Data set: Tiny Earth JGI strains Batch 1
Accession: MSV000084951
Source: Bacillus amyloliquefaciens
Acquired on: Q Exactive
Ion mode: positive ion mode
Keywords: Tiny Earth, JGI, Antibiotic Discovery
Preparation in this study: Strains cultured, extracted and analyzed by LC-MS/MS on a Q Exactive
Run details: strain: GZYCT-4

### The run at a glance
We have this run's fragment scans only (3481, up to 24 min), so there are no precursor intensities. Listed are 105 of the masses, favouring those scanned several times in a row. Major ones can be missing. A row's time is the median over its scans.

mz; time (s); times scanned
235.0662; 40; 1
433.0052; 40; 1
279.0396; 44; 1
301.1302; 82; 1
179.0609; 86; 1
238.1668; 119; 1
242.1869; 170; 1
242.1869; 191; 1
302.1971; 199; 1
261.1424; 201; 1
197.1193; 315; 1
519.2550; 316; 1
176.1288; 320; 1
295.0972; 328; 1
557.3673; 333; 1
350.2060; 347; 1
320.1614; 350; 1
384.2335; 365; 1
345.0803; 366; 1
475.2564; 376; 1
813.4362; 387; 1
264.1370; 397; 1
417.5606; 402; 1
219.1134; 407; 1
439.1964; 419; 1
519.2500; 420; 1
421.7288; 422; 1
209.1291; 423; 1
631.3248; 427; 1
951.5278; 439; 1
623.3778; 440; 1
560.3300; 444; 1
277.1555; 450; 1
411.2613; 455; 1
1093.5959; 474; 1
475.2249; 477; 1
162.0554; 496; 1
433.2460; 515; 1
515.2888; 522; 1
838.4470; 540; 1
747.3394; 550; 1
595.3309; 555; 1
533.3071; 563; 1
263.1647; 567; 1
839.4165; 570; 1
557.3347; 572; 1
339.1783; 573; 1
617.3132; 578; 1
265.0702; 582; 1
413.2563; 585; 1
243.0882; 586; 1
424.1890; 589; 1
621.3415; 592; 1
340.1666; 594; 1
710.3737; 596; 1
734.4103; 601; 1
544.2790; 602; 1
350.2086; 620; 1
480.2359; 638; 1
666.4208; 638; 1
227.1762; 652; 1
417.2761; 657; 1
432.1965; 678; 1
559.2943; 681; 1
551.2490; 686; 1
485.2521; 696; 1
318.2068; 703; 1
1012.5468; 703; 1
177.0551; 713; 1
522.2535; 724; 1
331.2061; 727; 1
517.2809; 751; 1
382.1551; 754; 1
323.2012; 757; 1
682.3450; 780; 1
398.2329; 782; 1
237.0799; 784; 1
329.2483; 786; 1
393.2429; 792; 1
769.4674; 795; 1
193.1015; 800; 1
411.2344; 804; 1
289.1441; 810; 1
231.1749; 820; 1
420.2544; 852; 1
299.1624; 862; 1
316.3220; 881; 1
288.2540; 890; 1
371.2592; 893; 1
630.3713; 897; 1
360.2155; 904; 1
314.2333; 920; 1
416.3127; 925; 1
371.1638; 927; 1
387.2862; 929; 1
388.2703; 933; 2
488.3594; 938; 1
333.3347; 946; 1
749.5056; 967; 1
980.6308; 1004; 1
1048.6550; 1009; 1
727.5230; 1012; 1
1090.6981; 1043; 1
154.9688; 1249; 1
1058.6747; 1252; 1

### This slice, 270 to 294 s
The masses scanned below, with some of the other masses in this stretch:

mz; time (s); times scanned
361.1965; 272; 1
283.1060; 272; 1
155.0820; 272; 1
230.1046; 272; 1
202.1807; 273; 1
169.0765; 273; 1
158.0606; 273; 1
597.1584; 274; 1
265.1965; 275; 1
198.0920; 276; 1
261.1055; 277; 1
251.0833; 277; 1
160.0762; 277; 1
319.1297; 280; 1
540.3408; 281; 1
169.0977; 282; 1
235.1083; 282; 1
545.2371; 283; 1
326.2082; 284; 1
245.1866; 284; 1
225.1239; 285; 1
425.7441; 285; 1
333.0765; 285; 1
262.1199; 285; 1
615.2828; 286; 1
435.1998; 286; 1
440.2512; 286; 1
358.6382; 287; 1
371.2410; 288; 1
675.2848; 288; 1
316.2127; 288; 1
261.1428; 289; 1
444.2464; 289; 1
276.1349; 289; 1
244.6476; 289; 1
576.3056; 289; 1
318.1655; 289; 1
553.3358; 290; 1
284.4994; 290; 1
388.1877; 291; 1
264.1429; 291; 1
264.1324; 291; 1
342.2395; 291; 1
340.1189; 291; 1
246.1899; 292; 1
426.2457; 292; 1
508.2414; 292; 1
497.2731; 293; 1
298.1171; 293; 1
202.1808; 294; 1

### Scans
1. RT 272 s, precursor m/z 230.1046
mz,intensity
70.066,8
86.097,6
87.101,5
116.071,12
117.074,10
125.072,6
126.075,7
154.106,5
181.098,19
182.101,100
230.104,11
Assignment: Neutral losses: CH4S to 182.101. Ion formula C10H17N2O2S+; adduct and structure open. What was isolated is the M+1 isotope of that ion.

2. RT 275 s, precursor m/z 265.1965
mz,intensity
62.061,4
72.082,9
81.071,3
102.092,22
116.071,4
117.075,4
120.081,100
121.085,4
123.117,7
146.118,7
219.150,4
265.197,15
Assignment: Low-mass fragments fit 146.118 C7H16NO2+, 102.092 C5H12NO+. No confident formula. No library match.

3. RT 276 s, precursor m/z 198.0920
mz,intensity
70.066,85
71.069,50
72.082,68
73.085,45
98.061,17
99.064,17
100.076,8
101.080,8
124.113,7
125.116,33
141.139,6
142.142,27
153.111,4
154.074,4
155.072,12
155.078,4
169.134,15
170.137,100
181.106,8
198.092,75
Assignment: Ion formula C13H12NO+; adduct and structure open. Another ion of the same compound would help confirm this.

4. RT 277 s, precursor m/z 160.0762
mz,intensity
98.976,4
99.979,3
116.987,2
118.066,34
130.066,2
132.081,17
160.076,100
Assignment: Neutral losses: CO to 132.081, C2H2O to 118.066. Fragments: 132.081 C9H10N+, 130.066 C9H8N+, 118.066 C8H8N+. Tentatively Indole-3-acetaldehyde, O=CCc1c[nH]c2ccccc12 (C10H9NO, [M+H]+). (p = 0.59). Class: Indoles and derivatives.
Candidates for C10H9NO [M+H]+, with the chance of each:
- Indole-3-acetaldehyde, O=CCc1c[nH]c2ccccc12 59%
- not listed 41%

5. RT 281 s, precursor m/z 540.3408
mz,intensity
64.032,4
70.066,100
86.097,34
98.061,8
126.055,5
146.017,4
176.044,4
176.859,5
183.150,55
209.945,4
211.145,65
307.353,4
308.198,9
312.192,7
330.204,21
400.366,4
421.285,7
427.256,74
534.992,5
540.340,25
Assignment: Fragments: 427.256 C20H35N4O6+, 330.204 C15H28N3O5+, 211.145 C11H19N2O2+, 183.150 C10H19N2O+, 86.097 C5H12N+, 70.066 C4H8N+. Tentatively CCC(C)C(N)C(=O)N1CCCC1C(=O)N1CCCC1C(=O)NC(CC(C)C)C(=O)NC(C(=O)O)C(C)O or a related isomer (C26H45N5O7, [M+H]+). (p = 0.52). Class: Polypeptides.
Candidates for C26H45N5O7 [M+H]+, with the chance of each:
- CCC(C)C(N)C(=O)N1CCCC1C(=O)N1CCCC1C(=O)NC(CC(C)C)C(=O)NC(C(=O)O)C(C)O 28%
- CCC(C)C(N)C(=O)N1CCCC1C(=O)N1CCCC1C(=O)NC(C(=O)NC(C(=O)O)C(C)O)C(C)CC (in silico) 3%
- CC(C)CC(N)C(=O)N1CCCC1C(=O)N1CCCC1C(=O)NC(CC(C)C)C(=O)NC(C(=O)O)C(C)O (in silico) 3%
- not listed 66%

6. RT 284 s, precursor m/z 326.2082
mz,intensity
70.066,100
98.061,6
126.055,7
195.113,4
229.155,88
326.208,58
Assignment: Peaks explained: 229.155 C11H21N2O3+, 126.055 C6H8NO2+, 70.066 C4H8N+. Tentatively Pro-Pro-Ile, CCC(C)C(NC(=O)C1CCCN1C(=O)C1CCCN1)C(=O)O or a related isomer (C16H27N3O4, [M+H]+). (p = 0.52). Class: Polypeptides.
Candidates for C16H27N3O4 [M+H]+, with the chance of each:
- Pro-Pro-Ile, CCC(C)C(NC(=O)C1CCCN1C(=O)C1CCCN1)C(=O)O 5%
- Pro-Pro-Leu, CC(C)CC(NC(=O)C1CCCN1C(=O)C1CCCN1)C(=O)O 5%
- not listed 90%

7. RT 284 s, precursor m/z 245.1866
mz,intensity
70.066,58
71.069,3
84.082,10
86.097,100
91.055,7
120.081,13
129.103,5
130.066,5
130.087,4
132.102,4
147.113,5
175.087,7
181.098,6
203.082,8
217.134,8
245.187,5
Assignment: Fragments: 147.113 C6H15N2O2+, 120.081 C8H10N+, 91.055 C7H7+, 86.097 C5H12N+, 84.082 C5H10N+, 70.066 C4H8N+. Ion C12H25N2O3+, likely [M+H]+ of C12H24N2O3; structure open. (p = 0.96).
Candidates for C12H24N2O3 [M+H]+, with the chance of each:
- Isoleucylisoleucine, CCC(C)C(N)C(=O)NC(C(=O)O)C(C)CC 8%
- H-Leu-Ile-OH, CCC(C)C(NC(=O)C(N)CC(C)C)C(=O)O 6%
- Leucylleucine, CC(C)CC(N)C(=O)NC(CC(C)C)C(=O)O 5%
- H-Ile-Leu-OH, CCC(C)C(N)C(=O)NC(CC(C)C)C(=O)O 4%
- not listed 77%

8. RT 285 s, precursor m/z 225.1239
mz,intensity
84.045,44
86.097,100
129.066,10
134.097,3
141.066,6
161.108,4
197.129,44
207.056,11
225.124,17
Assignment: Ion formula C11H17N2O3+; adduct and structure open. (p = 1.00)

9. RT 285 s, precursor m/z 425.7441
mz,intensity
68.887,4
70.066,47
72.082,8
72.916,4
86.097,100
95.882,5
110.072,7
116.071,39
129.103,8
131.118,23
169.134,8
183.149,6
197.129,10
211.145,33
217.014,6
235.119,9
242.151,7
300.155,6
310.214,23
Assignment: Low-mass fragments fit 169.134 C9H17N2O+, 131.118 C6H15N2O+, 129.103 C6H13N2O+, 116.071 C5H10NO2+, 86.097 C5H12N+. No confident formula. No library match.

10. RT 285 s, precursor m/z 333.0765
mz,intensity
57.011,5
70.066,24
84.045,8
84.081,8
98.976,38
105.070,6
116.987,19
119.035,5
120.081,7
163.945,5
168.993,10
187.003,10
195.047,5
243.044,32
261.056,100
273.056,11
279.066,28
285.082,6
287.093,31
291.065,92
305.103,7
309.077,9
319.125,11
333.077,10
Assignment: Neutral losses: C2H2O to 291.065, C2H4O2 to 273.056. Low-mass fragments fit 120.081 C8H10N+, 105.070 C8H9+, 84.081 C5H10N+. No confident formula. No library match.

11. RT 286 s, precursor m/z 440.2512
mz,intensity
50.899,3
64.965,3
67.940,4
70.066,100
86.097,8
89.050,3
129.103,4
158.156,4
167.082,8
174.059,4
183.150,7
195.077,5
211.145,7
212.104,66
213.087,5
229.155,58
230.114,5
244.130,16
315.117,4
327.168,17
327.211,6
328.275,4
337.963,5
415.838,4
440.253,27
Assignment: Ion C20H34N5O6+, likely [M+H]+ of C20H33N5O6; structure open. A better scan would help confirm this. (p = 0.93)

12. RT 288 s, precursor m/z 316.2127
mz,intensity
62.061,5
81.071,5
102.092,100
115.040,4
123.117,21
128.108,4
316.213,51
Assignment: Ion C16H30NO5+, likely [M+H]+ of C16H29NO5; structure open. (p = 0.91). Class: Fatty Acyls.
Candidates for C16H29NO5 [M+H]+, with the chance of each:
- COC(=O)CCC(=O)OCCN1C(C)(C)CC(O)CC1(C)C 11%
- CC1(C)CC(OC(=O)CCCC(=O)O)CC(C)(C)N1CCO (in silico) 3%
- COC(=O)CCC(=O)OC1CC(C)(C)N(CCO)C(C)(C)C1 (in silico) 3%
- not listed 83%

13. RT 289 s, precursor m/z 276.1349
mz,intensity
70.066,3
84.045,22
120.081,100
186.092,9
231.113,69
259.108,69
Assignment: Ion formula C14H18N3O3+; adduct and structure open. (p = 1.00)

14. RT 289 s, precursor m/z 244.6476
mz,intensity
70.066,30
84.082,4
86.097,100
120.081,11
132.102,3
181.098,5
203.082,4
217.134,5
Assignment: No confident formula. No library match.

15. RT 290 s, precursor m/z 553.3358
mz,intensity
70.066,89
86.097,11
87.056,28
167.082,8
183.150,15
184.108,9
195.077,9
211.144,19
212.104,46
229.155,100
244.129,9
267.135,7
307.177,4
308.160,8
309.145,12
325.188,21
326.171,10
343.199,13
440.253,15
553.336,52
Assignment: Peaks explained: 229.155 C11H21N2O3+, 212.104 C9H14N3O3+, 87.056 C3H7N2O+, 70.066 C4H8N+. Ion C26H45N6O7+, likely [M+H]+ of C26H44N6O7; structure open. (p = 0.98)

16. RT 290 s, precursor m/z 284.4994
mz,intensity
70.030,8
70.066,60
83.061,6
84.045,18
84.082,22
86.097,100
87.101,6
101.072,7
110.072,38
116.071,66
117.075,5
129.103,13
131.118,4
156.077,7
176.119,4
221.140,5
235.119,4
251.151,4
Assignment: Low-mass fragments fit 84.082 C5H10N+, 84.045 C4H6NO+, 83.061 C4H7N2+. No confident formula. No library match.

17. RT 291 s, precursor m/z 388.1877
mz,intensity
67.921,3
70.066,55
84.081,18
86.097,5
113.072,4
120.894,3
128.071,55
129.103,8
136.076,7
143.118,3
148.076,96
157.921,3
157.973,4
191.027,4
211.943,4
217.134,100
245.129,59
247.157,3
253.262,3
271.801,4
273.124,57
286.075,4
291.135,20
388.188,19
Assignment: Best ion formula, uncertain: C20H26N3O5+. (p = 0.79) Class: Carboxylic acids and derivatives.

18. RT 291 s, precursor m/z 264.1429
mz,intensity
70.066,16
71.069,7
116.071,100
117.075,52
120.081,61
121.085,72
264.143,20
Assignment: Low-mass fragments fit 120.081 C8H10N+, 116.071 C5H10NO2+. No confident formula. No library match.

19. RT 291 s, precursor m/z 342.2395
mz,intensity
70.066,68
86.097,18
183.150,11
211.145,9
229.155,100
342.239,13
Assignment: Assigned product ions: 229.155 C11H21N2O3+, 70.066 C4H8N+. [M+H]+ of diprotin A (C17H31N3O4); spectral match. CCC(C)C(N)C(=O)N1CCCC1C(=O)NC(C(=O)O)C(C)CC Isomers are not excluded.

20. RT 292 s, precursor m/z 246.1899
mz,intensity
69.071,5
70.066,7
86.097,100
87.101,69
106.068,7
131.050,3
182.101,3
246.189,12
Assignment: Ion C12H25N2O3+, likely [M+H]+ of C12H24N2O3; structure open. (p = 0.92) Class: Carboxylic acids and derivatives. What was isolated is the M+1 isotope of that ion.

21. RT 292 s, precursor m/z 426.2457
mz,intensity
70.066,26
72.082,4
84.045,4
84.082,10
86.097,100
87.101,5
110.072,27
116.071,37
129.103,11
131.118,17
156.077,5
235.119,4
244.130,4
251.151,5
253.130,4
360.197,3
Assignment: Low-mass fragments fit 131.118 C6H15N2O+, 129.103 C6H13N2O+, 116.071 C5H10NO2+, 110.072 C5H8N3+, 86.097 C5H12N+. No confident formula. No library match.

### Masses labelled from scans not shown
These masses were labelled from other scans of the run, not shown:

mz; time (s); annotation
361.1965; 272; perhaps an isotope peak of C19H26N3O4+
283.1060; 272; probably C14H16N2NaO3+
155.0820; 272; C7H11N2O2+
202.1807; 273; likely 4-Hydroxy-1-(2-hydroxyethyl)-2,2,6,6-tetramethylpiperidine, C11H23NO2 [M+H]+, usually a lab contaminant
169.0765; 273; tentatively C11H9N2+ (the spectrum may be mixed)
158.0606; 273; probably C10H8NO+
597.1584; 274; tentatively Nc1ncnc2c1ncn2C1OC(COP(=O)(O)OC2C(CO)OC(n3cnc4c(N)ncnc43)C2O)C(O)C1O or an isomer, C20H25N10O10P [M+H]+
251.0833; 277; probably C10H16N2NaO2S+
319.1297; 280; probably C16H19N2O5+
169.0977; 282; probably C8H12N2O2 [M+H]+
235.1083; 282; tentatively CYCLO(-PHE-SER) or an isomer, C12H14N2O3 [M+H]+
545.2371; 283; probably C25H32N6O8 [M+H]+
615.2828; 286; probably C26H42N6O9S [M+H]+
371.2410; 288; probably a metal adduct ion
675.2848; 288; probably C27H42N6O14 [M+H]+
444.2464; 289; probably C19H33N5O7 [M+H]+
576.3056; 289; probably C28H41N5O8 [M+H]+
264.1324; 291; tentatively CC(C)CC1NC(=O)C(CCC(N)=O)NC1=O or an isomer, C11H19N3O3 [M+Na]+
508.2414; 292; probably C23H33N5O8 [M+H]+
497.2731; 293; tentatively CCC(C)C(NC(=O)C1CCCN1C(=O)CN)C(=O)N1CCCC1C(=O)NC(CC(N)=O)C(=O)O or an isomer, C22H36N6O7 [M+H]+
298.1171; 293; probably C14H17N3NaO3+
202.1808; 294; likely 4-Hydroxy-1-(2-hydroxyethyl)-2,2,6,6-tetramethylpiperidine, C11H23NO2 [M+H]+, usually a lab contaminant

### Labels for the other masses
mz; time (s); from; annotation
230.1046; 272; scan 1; perhaps an isotope peak of C10H17N2O2S+
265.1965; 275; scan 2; no label
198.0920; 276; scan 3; probably C13H12NO+
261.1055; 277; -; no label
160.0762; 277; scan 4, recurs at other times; tentatively Indole-3-acetaldehyde, C10H9NO [M+H]+ (perhaps background, or a peak's tail)
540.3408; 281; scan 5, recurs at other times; tentatively CCC(C)C(N)C(=O)N1CCCC1C(=O)N1CCCC1C(=O)NC(CC(C)C)C(=O)NC(C(=O)O)C(C)O or an isomer, C26H45N5O7 [M+H]+ (perhaps background, or a peak's tail)
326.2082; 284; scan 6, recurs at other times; tentatively Pro-Pro-Ile or an isomer, C16H27N3O4 [M+H]+ (perhaps background, or a peak's tail)
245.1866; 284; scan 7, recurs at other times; probably C12H24N2O3 [M+H]+ (perhaps background, or a peak's tail)
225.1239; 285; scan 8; C11H17N2O3+
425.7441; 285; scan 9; no label
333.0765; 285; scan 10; no label
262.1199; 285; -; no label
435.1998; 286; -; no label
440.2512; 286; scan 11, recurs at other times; probably C20H33N5O6 [M+H]+ (perhaps background, or a peak's tail)
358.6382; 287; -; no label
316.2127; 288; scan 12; probably C16H29NO5 [M+H]+
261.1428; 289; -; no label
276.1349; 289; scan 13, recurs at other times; C14H18N3O3+ (perhaps background, or a peak's tail)
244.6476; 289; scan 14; no label
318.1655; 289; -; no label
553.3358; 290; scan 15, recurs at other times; probably C26H44N6O7 [M+H]+ (perhaps background, or a peak's tail)
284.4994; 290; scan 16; no label
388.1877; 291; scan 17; tentatively C20H26N3O5+
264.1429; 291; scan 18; no label
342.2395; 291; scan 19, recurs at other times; putatively diprotin A or an isomer, C17H31N3O4 [M+H]+ (perhaps background, or a peak's tail)
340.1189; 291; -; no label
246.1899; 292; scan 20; perhaps an isotope peak of C12H25N2O3+
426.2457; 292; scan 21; no label